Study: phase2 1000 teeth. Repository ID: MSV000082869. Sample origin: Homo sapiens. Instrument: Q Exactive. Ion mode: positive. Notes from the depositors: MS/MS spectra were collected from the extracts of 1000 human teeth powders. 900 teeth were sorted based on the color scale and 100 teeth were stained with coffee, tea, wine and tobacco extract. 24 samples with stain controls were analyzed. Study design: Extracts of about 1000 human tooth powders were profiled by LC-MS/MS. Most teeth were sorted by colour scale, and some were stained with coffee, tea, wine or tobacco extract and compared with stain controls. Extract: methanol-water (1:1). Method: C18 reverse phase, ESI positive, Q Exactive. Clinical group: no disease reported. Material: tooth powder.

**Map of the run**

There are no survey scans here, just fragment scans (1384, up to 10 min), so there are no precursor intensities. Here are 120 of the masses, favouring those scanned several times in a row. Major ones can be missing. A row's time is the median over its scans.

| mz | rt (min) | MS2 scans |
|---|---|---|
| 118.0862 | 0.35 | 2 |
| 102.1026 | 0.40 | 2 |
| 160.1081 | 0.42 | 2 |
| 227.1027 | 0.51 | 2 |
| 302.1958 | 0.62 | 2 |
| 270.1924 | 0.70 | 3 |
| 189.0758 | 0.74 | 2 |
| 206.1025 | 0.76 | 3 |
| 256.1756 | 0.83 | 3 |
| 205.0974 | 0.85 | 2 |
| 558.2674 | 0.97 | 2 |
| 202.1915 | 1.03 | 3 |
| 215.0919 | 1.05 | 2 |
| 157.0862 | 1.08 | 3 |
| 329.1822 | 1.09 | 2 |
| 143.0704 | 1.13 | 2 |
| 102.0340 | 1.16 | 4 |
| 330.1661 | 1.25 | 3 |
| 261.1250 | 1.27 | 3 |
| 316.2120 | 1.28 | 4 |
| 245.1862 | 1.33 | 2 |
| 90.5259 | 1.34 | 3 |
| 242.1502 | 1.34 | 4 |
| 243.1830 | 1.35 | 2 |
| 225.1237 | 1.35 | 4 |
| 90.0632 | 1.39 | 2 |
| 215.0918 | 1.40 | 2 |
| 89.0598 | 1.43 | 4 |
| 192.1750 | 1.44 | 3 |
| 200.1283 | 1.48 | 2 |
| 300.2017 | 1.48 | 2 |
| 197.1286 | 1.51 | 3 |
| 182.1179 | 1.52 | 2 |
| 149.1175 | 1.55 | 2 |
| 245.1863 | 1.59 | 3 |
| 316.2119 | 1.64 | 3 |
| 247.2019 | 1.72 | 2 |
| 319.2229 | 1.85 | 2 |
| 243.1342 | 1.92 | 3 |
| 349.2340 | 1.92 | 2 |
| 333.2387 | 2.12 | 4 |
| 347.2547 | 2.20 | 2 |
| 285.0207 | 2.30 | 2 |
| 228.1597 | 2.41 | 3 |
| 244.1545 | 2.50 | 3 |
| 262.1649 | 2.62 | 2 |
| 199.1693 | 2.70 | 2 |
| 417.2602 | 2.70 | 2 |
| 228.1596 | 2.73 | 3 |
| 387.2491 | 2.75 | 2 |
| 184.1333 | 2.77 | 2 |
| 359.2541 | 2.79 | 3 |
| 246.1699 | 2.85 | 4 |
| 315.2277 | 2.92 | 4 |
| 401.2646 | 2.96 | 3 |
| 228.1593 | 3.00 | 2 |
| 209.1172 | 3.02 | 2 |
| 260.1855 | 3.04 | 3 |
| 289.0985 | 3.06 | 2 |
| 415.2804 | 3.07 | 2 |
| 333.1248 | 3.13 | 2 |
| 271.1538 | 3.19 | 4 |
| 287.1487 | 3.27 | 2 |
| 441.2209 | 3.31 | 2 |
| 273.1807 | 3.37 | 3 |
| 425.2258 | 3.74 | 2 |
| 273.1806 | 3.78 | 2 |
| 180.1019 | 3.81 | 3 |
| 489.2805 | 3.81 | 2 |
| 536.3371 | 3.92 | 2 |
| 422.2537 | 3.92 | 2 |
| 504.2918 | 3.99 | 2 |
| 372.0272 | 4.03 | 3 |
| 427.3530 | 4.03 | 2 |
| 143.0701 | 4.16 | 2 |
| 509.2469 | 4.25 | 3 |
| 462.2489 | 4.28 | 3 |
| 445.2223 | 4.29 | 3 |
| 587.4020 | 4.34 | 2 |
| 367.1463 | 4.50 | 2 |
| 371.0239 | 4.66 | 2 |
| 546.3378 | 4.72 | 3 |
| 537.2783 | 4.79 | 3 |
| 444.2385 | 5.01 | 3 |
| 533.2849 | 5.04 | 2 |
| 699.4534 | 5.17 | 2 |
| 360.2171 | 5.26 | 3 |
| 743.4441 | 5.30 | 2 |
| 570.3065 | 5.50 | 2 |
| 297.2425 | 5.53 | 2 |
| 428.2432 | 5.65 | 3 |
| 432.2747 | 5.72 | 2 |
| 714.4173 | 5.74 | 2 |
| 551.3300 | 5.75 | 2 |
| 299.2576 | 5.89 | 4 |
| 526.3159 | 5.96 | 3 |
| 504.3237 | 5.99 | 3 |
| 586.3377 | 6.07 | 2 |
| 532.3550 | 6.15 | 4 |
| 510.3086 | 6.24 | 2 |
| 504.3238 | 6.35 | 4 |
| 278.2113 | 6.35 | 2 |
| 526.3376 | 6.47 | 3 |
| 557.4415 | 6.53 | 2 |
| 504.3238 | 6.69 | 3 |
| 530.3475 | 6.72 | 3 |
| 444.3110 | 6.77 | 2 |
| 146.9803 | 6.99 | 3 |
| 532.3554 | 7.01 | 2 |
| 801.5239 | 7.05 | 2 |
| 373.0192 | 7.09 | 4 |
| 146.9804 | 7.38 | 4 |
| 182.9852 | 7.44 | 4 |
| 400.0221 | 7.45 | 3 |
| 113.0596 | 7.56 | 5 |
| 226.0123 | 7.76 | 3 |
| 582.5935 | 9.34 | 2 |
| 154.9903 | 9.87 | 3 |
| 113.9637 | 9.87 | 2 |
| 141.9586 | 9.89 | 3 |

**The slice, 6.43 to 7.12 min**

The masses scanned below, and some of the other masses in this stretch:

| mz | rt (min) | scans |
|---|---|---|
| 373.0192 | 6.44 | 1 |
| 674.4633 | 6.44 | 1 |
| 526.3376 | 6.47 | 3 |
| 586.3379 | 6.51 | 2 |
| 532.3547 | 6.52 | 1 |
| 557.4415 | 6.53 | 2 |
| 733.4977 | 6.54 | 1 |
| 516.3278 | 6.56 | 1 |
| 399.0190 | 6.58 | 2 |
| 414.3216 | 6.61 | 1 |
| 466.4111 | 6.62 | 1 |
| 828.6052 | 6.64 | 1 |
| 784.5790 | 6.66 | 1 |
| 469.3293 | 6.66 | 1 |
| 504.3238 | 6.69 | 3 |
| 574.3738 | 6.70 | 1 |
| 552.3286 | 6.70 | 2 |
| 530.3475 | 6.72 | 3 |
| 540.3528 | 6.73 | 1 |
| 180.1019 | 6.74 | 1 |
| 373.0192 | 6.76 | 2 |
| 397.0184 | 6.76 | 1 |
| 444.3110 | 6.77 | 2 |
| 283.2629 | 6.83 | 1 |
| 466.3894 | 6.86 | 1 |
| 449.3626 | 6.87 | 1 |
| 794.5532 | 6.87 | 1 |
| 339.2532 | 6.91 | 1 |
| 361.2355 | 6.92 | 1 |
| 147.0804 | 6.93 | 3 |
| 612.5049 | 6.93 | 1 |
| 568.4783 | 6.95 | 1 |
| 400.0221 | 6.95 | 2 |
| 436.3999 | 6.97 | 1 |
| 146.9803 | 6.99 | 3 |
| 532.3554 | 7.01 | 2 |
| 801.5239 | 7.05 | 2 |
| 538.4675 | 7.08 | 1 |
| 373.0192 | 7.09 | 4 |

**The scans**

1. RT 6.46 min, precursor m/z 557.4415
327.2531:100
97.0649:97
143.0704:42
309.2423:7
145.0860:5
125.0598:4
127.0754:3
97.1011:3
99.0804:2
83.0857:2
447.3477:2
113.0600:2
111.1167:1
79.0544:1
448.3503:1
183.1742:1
C32H61O7+ fits the precursor's mass; [M+H]+ of C32H60O7. Structure not assigned.
Fragment ions:
- m/z 327.2531 C19H35O4+
- m/z 309.2423 C19H33O3+
- m/z 145.0860 C7H13O3+
- m/z 143.0704 C7H11O3+
- m/z 125.0598 C7H9O2+
- m/z 97.0649 C6H9O+

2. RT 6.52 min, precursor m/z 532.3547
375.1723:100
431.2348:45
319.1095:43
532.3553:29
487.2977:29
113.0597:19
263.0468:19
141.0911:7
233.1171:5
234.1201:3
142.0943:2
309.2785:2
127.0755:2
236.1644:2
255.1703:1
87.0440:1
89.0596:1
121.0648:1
Ion formula probably C31H48NO6+. What was isolated is the M+2 isotope of that ion.

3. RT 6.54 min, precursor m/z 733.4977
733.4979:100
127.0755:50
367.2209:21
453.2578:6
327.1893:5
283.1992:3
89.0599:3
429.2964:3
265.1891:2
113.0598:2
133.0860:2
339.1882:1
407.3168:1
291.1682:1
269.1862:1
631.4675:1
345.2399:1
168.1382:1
Small ions: 127.0755 C7H11O2+, 89.0599 C4H9O2+. No confident formula. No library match.

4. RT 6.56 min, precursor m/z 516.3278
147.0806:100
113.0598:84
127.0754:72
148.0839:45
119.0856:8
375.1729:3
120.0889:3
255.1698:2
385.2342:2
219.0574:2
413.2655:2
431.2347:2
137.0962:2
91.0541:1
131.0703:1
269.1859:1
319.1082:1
Small ions: 119.0856 C9H11+. Formula candidates: C25H46N3O8+ 0.25. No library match.

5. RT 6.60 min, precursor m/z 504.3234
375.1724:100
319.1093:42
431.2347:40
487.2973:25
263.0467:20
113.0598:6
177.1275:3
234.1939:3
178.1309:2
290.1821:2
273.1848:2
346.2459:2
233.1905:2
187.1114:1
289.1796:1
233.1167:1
Tentatively CC(C)(C)c1cc2c(c(C(C)(C)C)c1)OP(=O)(O)Oc1c(cc(C(C)(C)C)cc1C(C)(C)C)C2 (C29H43O4P, [M+NH4]+).
Fragment ions:
- m/z 487.2973 C29H44O4P+ (loss of NH3)
- m/z 431.2347 C25H36O4P+ (loss of C4H11N)
- m/z 375.1724 C21H28O4P+ (loss of C8H19N)
- m/z 319.1093 C17H20O4P+ (loss of C12H27N)
- m/z 263.0467 C13H12O4P+
Chance of each structure for C29H43O4P [M+NH4]+:
- CC(C)(C)c1cc2c(c(C(C)(C)C)c1)OP(=O)(O)Oc1c(cc(C(C)(C)C)cc1C(C)(C)C)C2, p=63%
- not listed, p=37%

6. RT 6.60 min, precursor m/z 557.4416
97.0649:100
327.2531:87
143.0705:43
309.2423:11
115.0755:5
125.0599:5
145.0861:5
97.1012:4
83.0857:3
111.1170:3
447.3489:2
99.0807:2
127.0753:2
Formula candidates: C32H61O7+ 0.89. If right, neutral C32H60O7, [M+H]+. Under C32H61O7+: fragments: 327.2531 C19H35O4+, 309.2423 C19H33O3+, 145.0861 C7H13O3+, 143.0705 C7H11O3+, 125.0599 C7H9O2+, 115.0755 C6H11O2+, 97.1012 C7H13+, 97.0649 C6H9O+. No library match.

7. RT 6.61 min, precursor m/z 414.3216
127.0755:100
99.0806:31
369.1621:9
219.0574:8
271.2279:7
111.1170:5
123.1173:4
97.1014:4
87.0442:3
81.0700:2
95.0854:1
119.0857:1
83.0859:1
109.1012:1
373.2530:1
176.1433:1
C23H44NO5+; most likely C23H40O5 as [M+NH4]+. No structure assigned.
Fragment ions:
- m/z 271.2279 C16H31O3+ (loss of C7H13NO2)
- m/z 127.0755 C7H11O2+
- m/z 123.1173 C9H15+
- m/z 111.1170 C8H15+
- m/z 99.0806 C6H11O+

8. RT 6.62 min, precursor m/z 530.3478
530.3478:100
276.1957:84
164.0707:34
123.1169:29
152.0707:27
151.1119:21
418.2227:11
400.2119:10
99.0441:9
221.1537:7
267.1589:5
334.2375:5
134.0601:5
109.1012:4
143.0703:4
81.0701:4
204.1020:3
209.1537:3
Ion formula C31H48NO6+; adduct and structure open.
Fragment ions:
- m/z 530.3478 precursor
- m/z 418.2227 C23H32NO6+ (loss of C8H16)
- m/z 400.2119 C23H30NO5+ (loss of C8H18O)
- m/z 334.2375 C20H32NO3+ (loss of C11H16O3)
- m/z 276.1957 C17H26NO2+
- m/z 267.1589 C15H23O4+
- m/z 221.1537 C14H21O2+
- m/z 164.0707 C9H10NO2+
- m/z 152.0707 C8H10NO2+
- m/z 151.1119 C10H15O+
- m/z 143.0703 C7H11O3+
- m/z 134.0601 C8H8NO+
- m/z 123.1169 C9H15+
- m/z 109.1012 C8H13+
- m/z 99.0441 C5H7O2+
- m/z 81.0701 C6H9+

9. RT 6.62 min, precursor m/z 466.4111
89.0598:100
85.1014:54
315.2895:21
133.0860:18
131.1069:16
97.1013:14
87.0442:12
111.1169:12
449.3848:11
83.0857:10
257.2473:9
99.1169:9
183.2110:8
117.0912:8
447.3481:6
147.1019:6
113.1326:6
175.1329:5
C25H56NO6+; most likely C25H52O6 as [M+NH4]+. No structure assigned. Likely class: Organooxygen compounds.
Fragment ions:
- m/z 449.3848 C25H53O6+ (loss of NH3)
- m/z 183.2110 C13H27+
- m/z 175.1329 C9H19O3+
- m/z 147.1019 C7H15O3+
- m/z 131.1069 C7H15O2+
- m/z 117.0912 C6H13O2+
- m/z 113.1326 C8H17+
- m/z 111.1169 C8H15+
- m/z 99.1169 C7H15+
- m/z 97.1013 C7H13+
- m/z 87.0442 C4H7O2+
- m/z 85.1014 C6H13+
- m/z 83.0857 C6H11+
Chance of each structure for C25H52O6 [M+NH4]+:
- CCCCCCCCCCCCOCCOCCOCC(C)OCC(C)OCC(C)O (in silico), p=11%
- CCCCCCCCCCCCOCC(C)OCC(C)OCC(C)OCCOCCO, p=6%
- not listed, p=83%

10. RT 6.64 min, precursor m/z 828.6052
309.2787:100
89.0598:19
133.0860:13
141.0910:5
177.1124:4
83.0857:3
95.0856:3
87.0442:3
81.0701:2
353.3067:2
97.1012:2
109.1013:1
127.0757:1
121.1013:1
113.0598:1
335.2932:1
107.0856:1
[M+NH4]+ of C42H82O14; a weak lead is CCCCCCCCC=CCCCCCCCC(=O)OCCOCCOCCOCCOCCOCCOCCOCCOCCOCCOCCOCCO or something close to it.
Fragment ions:
- m/z 309.2787 C20H37O2+
- m/z 141.0910 C8H13O2+
- m/z 133.0860 C6H13O3+
- m/z 89.0598 C4H9O2+

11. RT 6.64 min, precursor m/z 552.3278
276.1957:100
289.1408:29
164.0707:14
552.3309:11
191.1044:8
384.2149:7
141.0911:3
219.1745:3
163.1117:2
Ion formula probably C31H47NNaO6+. This ion alone may not settle the call.
Fragment ions:
- m/z 552.3309 precursor
- m/z 384.2149 C21H31NNaO4+ (loss of C10H16O2)
- m/z 289.1408 C15H22NaO4+
- m/z 276.1957 C17H26NO2+
- m/z 191.1044 C10H16NaO2+
- m/z 164.0707 C9H10NO2+

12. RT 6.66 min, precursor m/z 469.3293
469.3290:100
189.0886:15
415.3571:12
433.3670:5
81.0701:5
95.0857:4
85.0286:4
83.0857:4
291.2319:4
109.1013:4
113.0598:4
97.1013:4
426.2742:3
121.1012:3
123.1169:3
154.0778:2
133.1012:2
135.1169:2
Ion formula probably C30H45O4+. This ion alone may not settle the call.
Fragment ions:
- m/z 469.3290 precursor
- m/z 291.2319 C19H31O2+ (loss of C11H14O2)
- m/z 154.0778 C12H10+•
- m/z 135.1169 C10H15+
- m/z 133.1012 C10H13+
- m/z 123.1169 C9H15+
- m/z 121.1012 C9H13+
- m/z 113.0598 C6H9O2+
- m/z 109.1013 C8H13+
- m/z 97.1013 C7H13+
- m/z 95.0857 C7H11+
- m/z 85.0286 C4H5O2+
- m/z 83.0857 C6H11+
- m/z 81.0701 C6H9+

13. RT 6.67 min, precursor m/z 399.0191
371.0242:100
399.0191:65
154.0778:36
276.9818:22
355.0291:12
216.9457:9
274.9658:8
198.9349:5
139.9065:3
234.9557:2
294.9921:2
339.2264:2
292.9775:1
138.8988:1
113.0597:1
Losses from the precursor: CO to 371.0242, CO2 to 355.0291. Formula candidates: C15H16BrN2O6+ 0.14. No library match.

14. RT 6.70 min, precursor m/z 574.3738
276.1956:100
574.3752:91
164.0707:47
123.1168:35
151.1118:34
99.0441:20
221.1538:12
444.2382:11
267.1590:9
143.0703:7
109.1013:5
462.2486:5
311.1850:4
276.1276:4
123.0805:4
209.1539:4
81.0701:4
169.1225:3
C33H52NO7+; most likely C33H51NO7 as [M+H]+. No structure assigned.
Fragment ions:
- m/z 574.3752 precursor
- m/z 462.2486 C25H36NO7+ (loss of C8H16)
- m/z 444.2382 C25H34NO6+ (loss of C8H18O)
- m/z 311.1850 C17H27O5+
- m/z 276.1956 C17H26NO2+
- m/z 267.1590 C15H23O4+
- m/z 221.1538 C14H21O2+
- m/z 209.1539 C13H21O2+
- m/z 164.0707 C9H10NO2+
- m/z 151.1118 C10H15O+
- m/z 143.0703 C7H11O3+
- m/z 123.1168 C9H15+
- m/z 123.0805 C8H11O+
- m/z 109.1013 C8H13+
- m/z 99.0441 C5H7O2+

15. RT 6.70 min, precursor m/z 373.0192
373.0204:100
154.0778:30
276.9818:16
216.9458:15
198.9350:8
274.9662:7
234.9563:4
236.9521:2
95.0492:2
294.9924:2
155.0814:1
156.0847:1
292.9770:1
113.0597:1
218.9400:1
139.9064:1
Reads as inorganic or metal-containing ion.

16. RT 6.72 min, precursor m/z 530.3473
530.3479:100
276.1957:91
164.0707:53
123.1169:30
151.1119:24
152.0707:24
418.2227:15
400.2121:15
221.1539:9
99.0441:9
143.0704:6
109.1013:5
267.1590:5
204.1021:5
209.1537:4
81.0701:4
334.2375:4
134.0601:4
Ion formula C31H48NO6+; adduct and structure open.
Fragment ions:
- m/z 530.3479 precursor
- m/z 418.2227 C23H32NO6+ (loss of C8H16)
- m/z 400.2121 C23H30NO5+ (loss of C8H18O)
- m/z 334.2375 C20H32NO3+ (loss of C11H16O3)
- m/z 276.1957 C17H26NO2+
- m/z 267.1590 C15H23O4+
- m/z 221.1539 C14H21O2+
- m/z 209.1537 C13H21O2+
- m/z 204.1021 C12H14NO2+
- m/z 164.0707 C9H10NO2+
- m/z 152.0707 C8H10NO2+
- m/z 151.1119 C10H15O+
- m/z 143.0704 C7H11O3+
- m/z 123.1169 C9H15+
- m/z 109.1013 C8H13+
- m/z 99.0441 C5H7O2+
- m/z 81.0701 C6H9+

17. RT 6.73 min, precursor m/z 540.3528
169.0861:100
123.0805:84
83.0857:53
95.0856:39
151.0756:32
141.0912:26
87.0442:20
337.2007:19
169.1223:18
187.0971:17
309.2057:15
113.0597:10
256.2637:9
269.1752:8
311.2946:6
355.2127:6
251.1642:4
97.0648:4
C29H50NO8+; most likely C29H46O8 as [M+NH4]+. No structure assigned.
Fragment ions:
- m/z 355.2127 C19H31O6+ (loss of C10H19NO2)
- m/z 337.2007 C19H29O5+
- m/z 311.2946 C20H39O2+
- m/z 309.2057 C18H29O4+
- m/z 269.1752 C15H25O4+
- m/z 256.2637 C16H34NO+
- m/z 251.1642 C15H23O3+
- m/z 187.0971 C9H15O4+
- m/z 169.1223 C10H17O2+
- m/z 169.0861 C9H13O3+
- m/z 151.0756 C9H11O2+
- m/z 141.0912 C8H13O2+
- m/z 123.0805 C8H11O+
- m/z 113.0597 C6H9O2+
- m/z 97.0648 C6H9O+
- m/z 95.0856 C7H11+
- m/z 87.0442 C4H7O2+
- m/z 83.0857 C6H11+

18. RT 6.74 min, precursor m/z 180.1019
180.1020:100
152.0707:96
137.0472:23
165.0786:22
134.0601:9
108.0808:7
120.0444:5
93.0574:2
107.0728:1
Tentatively ethyl 4-(methylamino)benzoate, CCOC(=O)c1ccc(NC)cc1 (C10H13NO2, [M+H]+). Likely class: Benzene and substituted derivatives.
Fragment ions:
- m/z 180.1020 precursor
- m/z 165.0786 C9H11NO2+•
- m/z 152.0707 C8H10NO2+ (loss of C2H4)
- m/z 137.0472 C7H7NO2+•
- m/z 134.0601 C8H8NO+ (loss of C2H6O)
- m/z 120.0444 C7H6NO+ (loss of C3H8O)
- m/z 108.0808 C7H10N+ (loss of C3H4O2)
Chance of each structure for C10H13NO2 [M+H]+:
- ethyl 4-(methylamino)benzoate, CCOC(=O)c1ccc(NC)cc1, p=54%
- not listed, p=46%

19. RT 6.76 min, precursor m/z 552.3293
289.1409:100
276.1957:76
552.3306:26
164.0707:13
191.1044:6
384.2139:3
Ion formula C31H47NNaO6+; adduct and structure open. This ion alone may not settle the call.
Fragment ions:
- m/z 552.3306 precursor
- m/z 289.1409 C15H22NaO4+
- m/z 276.1957 C17H26NO2+
- m/z 191.1044 C10H16NaO2+
- m/z 164.0707 C9H10NO2+

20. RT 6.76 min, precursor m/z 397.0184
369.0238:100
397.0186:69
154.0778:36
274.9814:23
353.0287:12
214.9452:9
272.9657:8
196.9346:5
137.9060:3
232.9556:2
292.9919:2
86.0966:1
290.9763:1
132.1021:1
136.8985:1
Losses from the precursor: CO to 369.0238, CO2 to 353.0287. Formula candidates: C19H14BrN2O3+ 0.15. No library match.

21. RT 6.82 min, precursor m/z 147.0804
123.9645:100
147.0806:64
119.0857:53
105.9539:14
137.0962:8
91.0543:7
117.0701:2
Ion formula C10H11O+; adduct and structure open.

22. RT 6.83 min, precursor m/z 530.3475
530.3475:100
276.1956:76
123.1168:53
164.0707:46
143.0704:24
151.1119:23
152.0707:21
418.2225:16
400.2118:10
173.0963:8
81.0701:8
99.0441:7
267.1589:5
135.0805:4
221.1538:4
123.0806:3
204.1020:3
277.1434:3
Ion formula C31H48NO6+; adduct and structure open.
Fragment ions:
- m/z 530.3475 precursor
- m/z 418.2225 C23H32NO6+ (loss of C8H16)
- m/z 400.2118 C23H30NO5+ (loss of C8H18O)
- m/z 277.1434 C16H21O4+
- m/z 276.1956 C17H26NO2+
- m/z 267.1589 C15H23O4+
- m/z 221.1538 C14H21O2+
- m/z 204.1020 C12H14NO2+
- m/z 173.0963 C12H13O+
- m/z 164.0707 C9H10NO2+
- m/z 152.0707 C8H10NO2+
- m/z 151.1119 C10H15O+
- m/z 143.0704 C7H11O3+
- m/z 135.0805 C9H11O+
- m/z 123.1168 C9H15+
- m/z 123.0806 C8H11O+
- m/z 99.0441 C5H7O2+
- m/z 81.0701 C6H9+

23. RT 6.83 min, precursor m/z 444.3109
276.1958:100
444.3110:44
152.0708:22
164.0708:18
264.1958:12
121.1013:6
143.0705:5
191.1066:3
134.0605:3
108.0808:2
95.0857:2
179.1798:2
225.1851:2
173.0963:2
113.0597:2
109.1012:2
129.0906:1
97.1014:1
Ion formula C27H42NO4+; adduct and structure open.
Fragment ions:
- m/z 444.3110 precursor
- m/z 276.1958 C17H26NO2+ (loss of C10H16O2)
- m/z 264.1958 C16H26NO2+ (loss of C11H16O2)
- m/z 164.0708 C9H10NO2+
- m/z 152.0708 C8H10NO2+
- m/z 143.0705 C7H11O3+
- m/z 121.1013 C9H13+

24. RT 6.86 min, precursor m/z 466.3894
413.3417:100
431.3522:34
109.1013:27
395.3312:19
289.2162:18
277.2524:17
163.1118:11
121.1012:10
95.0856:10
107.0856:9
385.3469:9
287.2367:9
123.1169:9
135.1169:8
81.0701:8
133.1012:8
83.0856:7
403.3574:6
C28H52NO4+; most likely C28H48O4 as [M+NH4]+. No structure assigned.
Fragment ions:
- m/z 431.3522 C28H47O3+ (loss of H2O + NH3)
- m/z 413.3417 C28H45O2+ (loss of 2 H2O + NH3)
- m/z 403.3574 C27H47O2+ (loss of CH5NO2)
- m/z 395.3312 C28H43O+
- m/z 385.3469 C27H45O+
- m/z 277.2524 C19H33O+ (loss of C9H19NO3)
- m/z 163.1118 C11H15O+
- m/z 135.1169 C10H15+
- m/z 133.1012 C10H13+
- m/z 123.1169 C9H15+
- m/z 121.1012 C9H13+
- m/z 109.1013 C8H13+
- m/z 107.0856 C8H11+
- m/z 95.0856 C7H11+
- m/z 83.0856 C6H11+
- m/z 81.0701 C6H9+

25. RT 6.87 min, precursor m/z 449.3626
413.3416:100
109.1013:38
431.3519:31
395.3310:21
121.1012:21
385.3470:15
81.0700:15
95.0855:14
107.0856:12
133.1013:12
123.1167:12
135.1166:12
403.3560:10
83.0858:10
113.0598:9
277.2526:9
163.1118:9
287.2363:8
Appears at about the same time as scan 24, and the two masses fit one molecule, C28H48O4, as [M+NH4]+ there and [M+H]+ here. That would make the ion C28H49O4+.
Fragment ions:
- m/z 431.3519 C28H47O3+ (loss of H2O)
- m/z 413.3416 C28H45O2+ (loss of 2 H2O)
- m/z 403.3560 C27H47O2+ (loss of CH2O2)
- m/z 395.3310 C28H43O+ (loss of 3 H2O)
- m/z 385.3470 C27H45O+ (loss of CH2O2 + H2O)
- m/z 287.2363 C20H31O+ (loss of C8H18O3)
- m/z 277.2526 C19H33O+ (loss of C9H16O3)
- m/z 163.1118 C11H15O+
- m/z 135.1166 C10H15+
- m/z 133.1013 C10H13+
- m/z 123.1167 C9H15+
- m/z 121.1012 C9H13+
- m/z 113.0598 C6H9O2+
- m/z 109.1013 C8H13+
- m/z 107.0856 C8H11+
- m/z 95.0855 C7H11+
- m/z 83.0858 C6H11+
- m/z 81.0700 C6H9+

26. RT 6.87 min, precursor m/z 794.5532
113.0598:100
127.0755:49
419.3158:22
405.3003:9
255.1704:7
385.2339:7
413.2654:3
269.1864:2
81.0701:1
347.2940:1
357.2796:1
Small ions: 127.0755 C7H11O2+, 113.0598 C6H9O2+. No confident formula. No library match.

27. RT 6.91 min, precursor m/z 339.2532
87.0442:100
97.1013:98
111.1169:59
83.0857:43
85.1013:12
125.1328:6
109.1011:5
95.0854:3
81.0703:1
C20H35O4+; most likely C20H34O4 as [M+H]+. No structure assigned. Likely class: Fatty Acyls.
Fragment ions:
- m/z 125.1328 C9H17+
- m/z 111.1169 C8H15+
- m/z 109.1011 C8H13+
- m/z 97.1013 C7H13+
- m/z 87.0442 C4H7O2+
- m/z 85.1013 C6H13+
- m/z 83.0857 C6H11+
Chance of each structure for C20H34O4 [M+H]+:
- 12-(2-methylprop-2-enoyloxy)dodecyl 2-methylprop-2-enoate, C=C(C)C(=O)OCCCCCCCCCCCCOC(=O)C(=C)C, p=15%
- not listed, p=85%

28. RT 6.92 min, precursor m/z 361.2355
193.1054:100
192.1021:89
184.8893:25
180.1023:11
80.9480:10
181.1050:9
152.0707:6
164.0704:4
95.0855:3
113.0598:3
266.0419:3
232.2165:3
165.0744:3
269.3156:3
Appears at about the same time as scan 27, and the two masses fit one molecule, C20H34O4, as [M+H]+ there and [M+Na]+ here. The ion is then C20H34NaO4+.

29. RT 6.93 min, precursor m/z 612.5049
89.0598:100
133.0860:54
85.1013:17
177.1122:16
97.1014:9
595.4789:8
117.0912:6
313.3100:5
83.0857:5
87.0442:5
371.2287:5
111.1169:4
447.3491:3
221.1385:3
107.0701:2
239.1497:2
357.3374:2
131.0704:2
[M+NH4]+ of C32H66O9; a weak lead is CCCCCCCCCCCCCCCCOCCOCCOCCOCCOCCOCCOCCOCCO or something close to it. Likely class: Organooxygen compounds.
Fragment ions:
- m/z 595.4789 C32H67O9+ (loss of NH3)
- m/z 371.2287 C16H35O9+
- m/z 313.3100 C20H41O2+
- m/z 117.0912 C6H13O2+
- m/z 111.1169 C8H15+
- m/z 97.1014 C7H13+
- m/z 87.0442 C4H7O2+
- m/z 85.1013 C6H13+
- m/z 83.0857 C6H11+

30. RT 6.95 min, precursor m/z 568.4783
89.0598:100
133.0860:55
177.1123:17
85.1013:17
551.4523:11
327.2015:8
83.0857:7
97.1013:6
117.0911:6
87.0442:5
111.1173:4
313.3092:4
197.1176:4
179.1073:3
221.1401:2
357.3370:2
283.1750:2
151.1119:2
[M+NH4]+ of C30H62O8; a weak lead is CCCCCCCCCCCCCCCCOCCOCCOCCOCCOCCOCCOCCO or something close to it. Likely class: Organooxygen compounds.
Fragment ions:
- m/z 551.4523 C30H63O8+ (loss of NH3)
- m/z 327.2015 C14H31O8+
- m/z 197.1176 C11H17O3+
- m/z 117.0911 C6H13O2+
- m/z 111.1173 C8H15+
- m/z 97.1013 C7H13+
- m/z 87.0442 C4H7O2+
- m/z 85.1013 C6H13+
- m/z 83.0857 C6H11+

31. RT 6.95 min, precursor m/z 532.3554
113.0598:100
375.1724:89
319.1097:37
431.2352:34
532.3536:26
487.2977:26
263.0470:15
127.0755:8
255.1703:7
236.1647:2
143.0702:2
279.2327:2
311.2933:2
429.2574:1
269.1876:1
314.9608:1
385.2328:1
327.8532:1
Ion formula probably C31H48NO6+. What was isolated is the M+2 isotope of that ion.

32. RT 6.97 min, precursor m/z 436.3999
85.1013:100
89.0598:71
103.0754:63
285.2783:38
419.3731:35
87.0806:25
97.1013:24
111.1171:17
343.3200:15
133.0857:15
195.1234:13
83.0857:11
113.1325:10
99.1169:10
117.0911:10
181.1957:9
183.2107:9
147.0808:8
[M+NH4]+ of C24H50O5; a weak lead is 2-[2-[2-(2-hexadecoxyethoxy)ethoxy]ethoxy]ethanol, CCCCCCCCCCCCCCCCOCCOCCOCCOCCO or something close to it. Likely class: Organooxygen compounds.
Fragment ions:
- m/z 419.3731 C24H51O5+ (loss of NH3)
- m/z 343.3200 C21H43O3+
- m/z 195.1234 C8H19O5+
- m/z 183.2107 C13H27+
- m/z 181.1957 C13H25+
- m/z 117.0911 C6H13O2+
- m/z 113.1325 C8H17+
- m/z 111.1171 C8H15+
- m/z 103.0754 C5H11O2+
- m/z 99.1169 C7H15+
- m/z 97.1013 C7H13+
- m/z 87.0806 C5H11O+
- m/z 85.1013 C6H13+
- m/z 83.0857 C6H11+
Chance of each structure for C24H50O5 [M+NH4]+:
- 2-[2-[2-(2-hexadecoxyethoxy)ethoxy]ethoxy]ethanol, CCCCCCCCCCCCCCCCOCCOCCOCCOCCO, p=43%
- CCCCCCCCCCCCOCC(C)OCC(C)OCC(C)OCC(C)O, p=8%
- CCCCCCCCCCCCCCCOCC(C)OCCOCCOCCO (in silico), p=3%
- not listed, p=46%

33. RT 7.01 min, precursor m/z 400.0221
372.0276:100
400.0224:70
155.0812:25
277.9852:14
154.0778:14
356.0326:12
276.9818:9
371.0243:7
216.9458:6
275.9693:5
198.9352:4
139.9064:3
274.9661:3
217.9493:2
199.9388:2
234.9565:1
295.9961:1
Losses from the precursor: CO to 372.0276, CO2 to 356.0326. No confident formula. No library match.

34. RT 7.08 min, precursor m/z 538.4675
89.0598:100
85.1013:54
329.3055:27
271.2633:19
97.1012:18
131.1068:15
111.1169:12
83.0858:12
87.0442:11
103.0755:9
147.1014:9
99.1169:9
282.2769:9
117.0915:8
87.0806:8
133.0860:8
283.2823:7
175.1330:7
C29H64NO7+; most likely C29H60O7 as [M+NH4]+. No structure assigned. Likely class: Organooxygen compounds.
Fragment ions:
- m/z 271.2633 C17H35O2+
- m/z 175.1330 C9H19O3+
- m/z 147.1014 C7H15O3+
- m/z 131.1068 C7H15O2+
- m/z 117.0915 C6H13O2+
- m/z 111.1169 C8H15+
- m/z 103.0755 C5H11O2+
- m/z 99.1169 C7H15+
- m/z 97.1012 C7H13+
- m/z 87.0806 C5H11O+
- m/z 87.0442 C4H7O2+
- m/z 85.1013 C6H13+
- m/z 83.0858 C6H11+

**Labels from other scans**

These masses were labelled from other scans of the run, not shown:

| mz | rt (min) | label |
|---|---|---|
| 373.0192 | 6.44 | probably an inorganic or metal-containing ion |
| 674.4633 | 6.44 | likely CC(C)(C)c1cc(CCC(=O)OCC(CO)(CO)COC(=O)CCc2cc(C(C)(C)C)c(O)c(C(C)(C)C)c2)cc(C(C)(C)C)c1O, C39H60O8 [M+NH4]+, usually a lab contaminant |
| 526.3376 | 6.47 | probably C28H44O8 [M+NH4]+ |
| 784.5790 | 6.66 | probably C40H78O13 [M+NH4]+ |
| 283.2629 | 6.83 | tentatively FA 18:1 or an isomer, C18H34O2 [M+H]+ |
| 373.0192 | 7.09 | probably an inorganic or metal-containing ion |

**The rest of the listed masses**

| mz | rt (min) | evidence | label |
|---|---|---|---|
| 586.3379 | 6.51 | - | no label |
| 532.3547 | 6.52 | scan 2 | perhaps an isotope peak of C31H48NO6+ |
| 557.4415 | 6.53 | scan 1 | probably C32H60O7 [M+H]+ |
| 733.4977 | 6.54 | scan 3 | no label |
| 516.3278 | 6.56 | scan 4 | no label |
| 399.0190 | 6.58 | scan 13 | no label |
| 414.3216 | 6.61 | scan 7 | probably C23H40O5 [M+NH4]+ |
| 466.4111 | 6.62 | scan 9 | probably C25H52O6 [M+NH4]+ |
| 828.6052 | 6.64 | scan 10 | tentatively CCCCCCCCC=CCCCCCCCC(=O)OCCOCCOCCOCCOCCOCCOCCOCCOCCOCCOCCOCCO or an isomer, C42H82O14 [M+NH4]+, usually a lab contaminant |
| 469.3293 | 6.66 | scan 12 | tentatively C30H45O4+ |
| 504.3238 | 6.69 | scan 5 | tentatively CC(C)(C)c1cc2c(c(C(C)(C)C)c1)OP(=O)(O)Oc1c(cc(C(C)(C)C)cc1C(C)(C)C)C2, C29H43O4P [M+NH4]+, usually a lab contaminant |
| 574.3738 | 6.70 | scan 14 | probably C33H51NO7 [M+H]+ |
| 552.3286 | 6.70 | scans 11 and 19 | tentatively C31H47NNaO6+ |
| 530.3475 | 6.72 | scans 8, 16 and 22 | C31H48NO6+ |
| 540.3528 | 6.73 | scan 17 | probably C29H46O8 [M+NH4]+ |
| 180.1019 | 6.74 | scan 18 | tentatively ethyl 4-(methylamino)benzoate, C10H13NO2 [M+H]+ |
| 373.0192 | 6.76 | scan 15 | probably an inorganic or metal-containing ion |
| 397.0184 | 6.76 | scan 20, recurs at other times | no label (perhaps background, or a peak's tail) |
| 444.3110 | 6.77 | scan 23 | C27H42NO4+ |
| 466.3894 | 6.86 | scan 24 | probably C28H48O4 [M+NH4]+ |
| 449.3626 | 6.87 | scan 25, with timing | probably [M+H]+ of the molecule that gives 466.3894 (C28H48O4) |
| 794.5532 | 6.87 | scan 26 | no label |
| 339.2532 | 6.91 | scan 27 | probably C20H34O4 [M+H]+ |
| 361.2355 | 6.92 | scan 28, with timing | probably [M+Na]+ of the molecule that gives 339.2532 (C20H34O4) |
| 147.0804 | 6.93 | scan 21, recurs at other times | probably C10H11O+ (perhaps background, or a peak's tail) |
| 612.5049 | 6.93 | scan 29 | tentatively CCCCCCCCCCCCCCCCOCCOCCOCCOCCOCCOCCOCCOCCO or an isomer, C32H66O9 [M+NH4]+, usually a lab contaminant |
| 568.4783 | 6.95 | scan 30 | tentatively CCCCCCCCCCCCCCCCOCCOCCOCCOCCOCCOCCOCCO or an isomer, C30H62O8 [M+NH4]+, usually a lab contaminant |
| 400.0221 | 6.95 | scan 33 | no label |
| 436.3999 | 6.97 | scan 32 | tentatively 2-[2-[2-(2-hexadecoxyethoxy)ethoxy]ethoxy]ethanol or an isomer, C24H50O5 [M+NH4]+, usually a lab contaminant |
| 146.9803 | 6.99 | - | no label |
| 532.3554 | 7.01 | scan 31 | perhaps an isotope peak of C31H48NO6+ |
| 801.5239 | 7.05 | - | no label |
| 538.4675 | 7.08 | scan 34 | probably C29H60O7 [M+NH4]+ |

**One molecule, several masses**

- At 6.86 min, 2 masses probably come from one molecule, C28H48O4: 466.3894 [M+NH4]+ and 449.3626 [M+H]+.
- At 6.91 min, 2 masses probably come from one molecule, C20H34O4: 339.2532 [M+H]+ and 361.2355 [M+Na]+.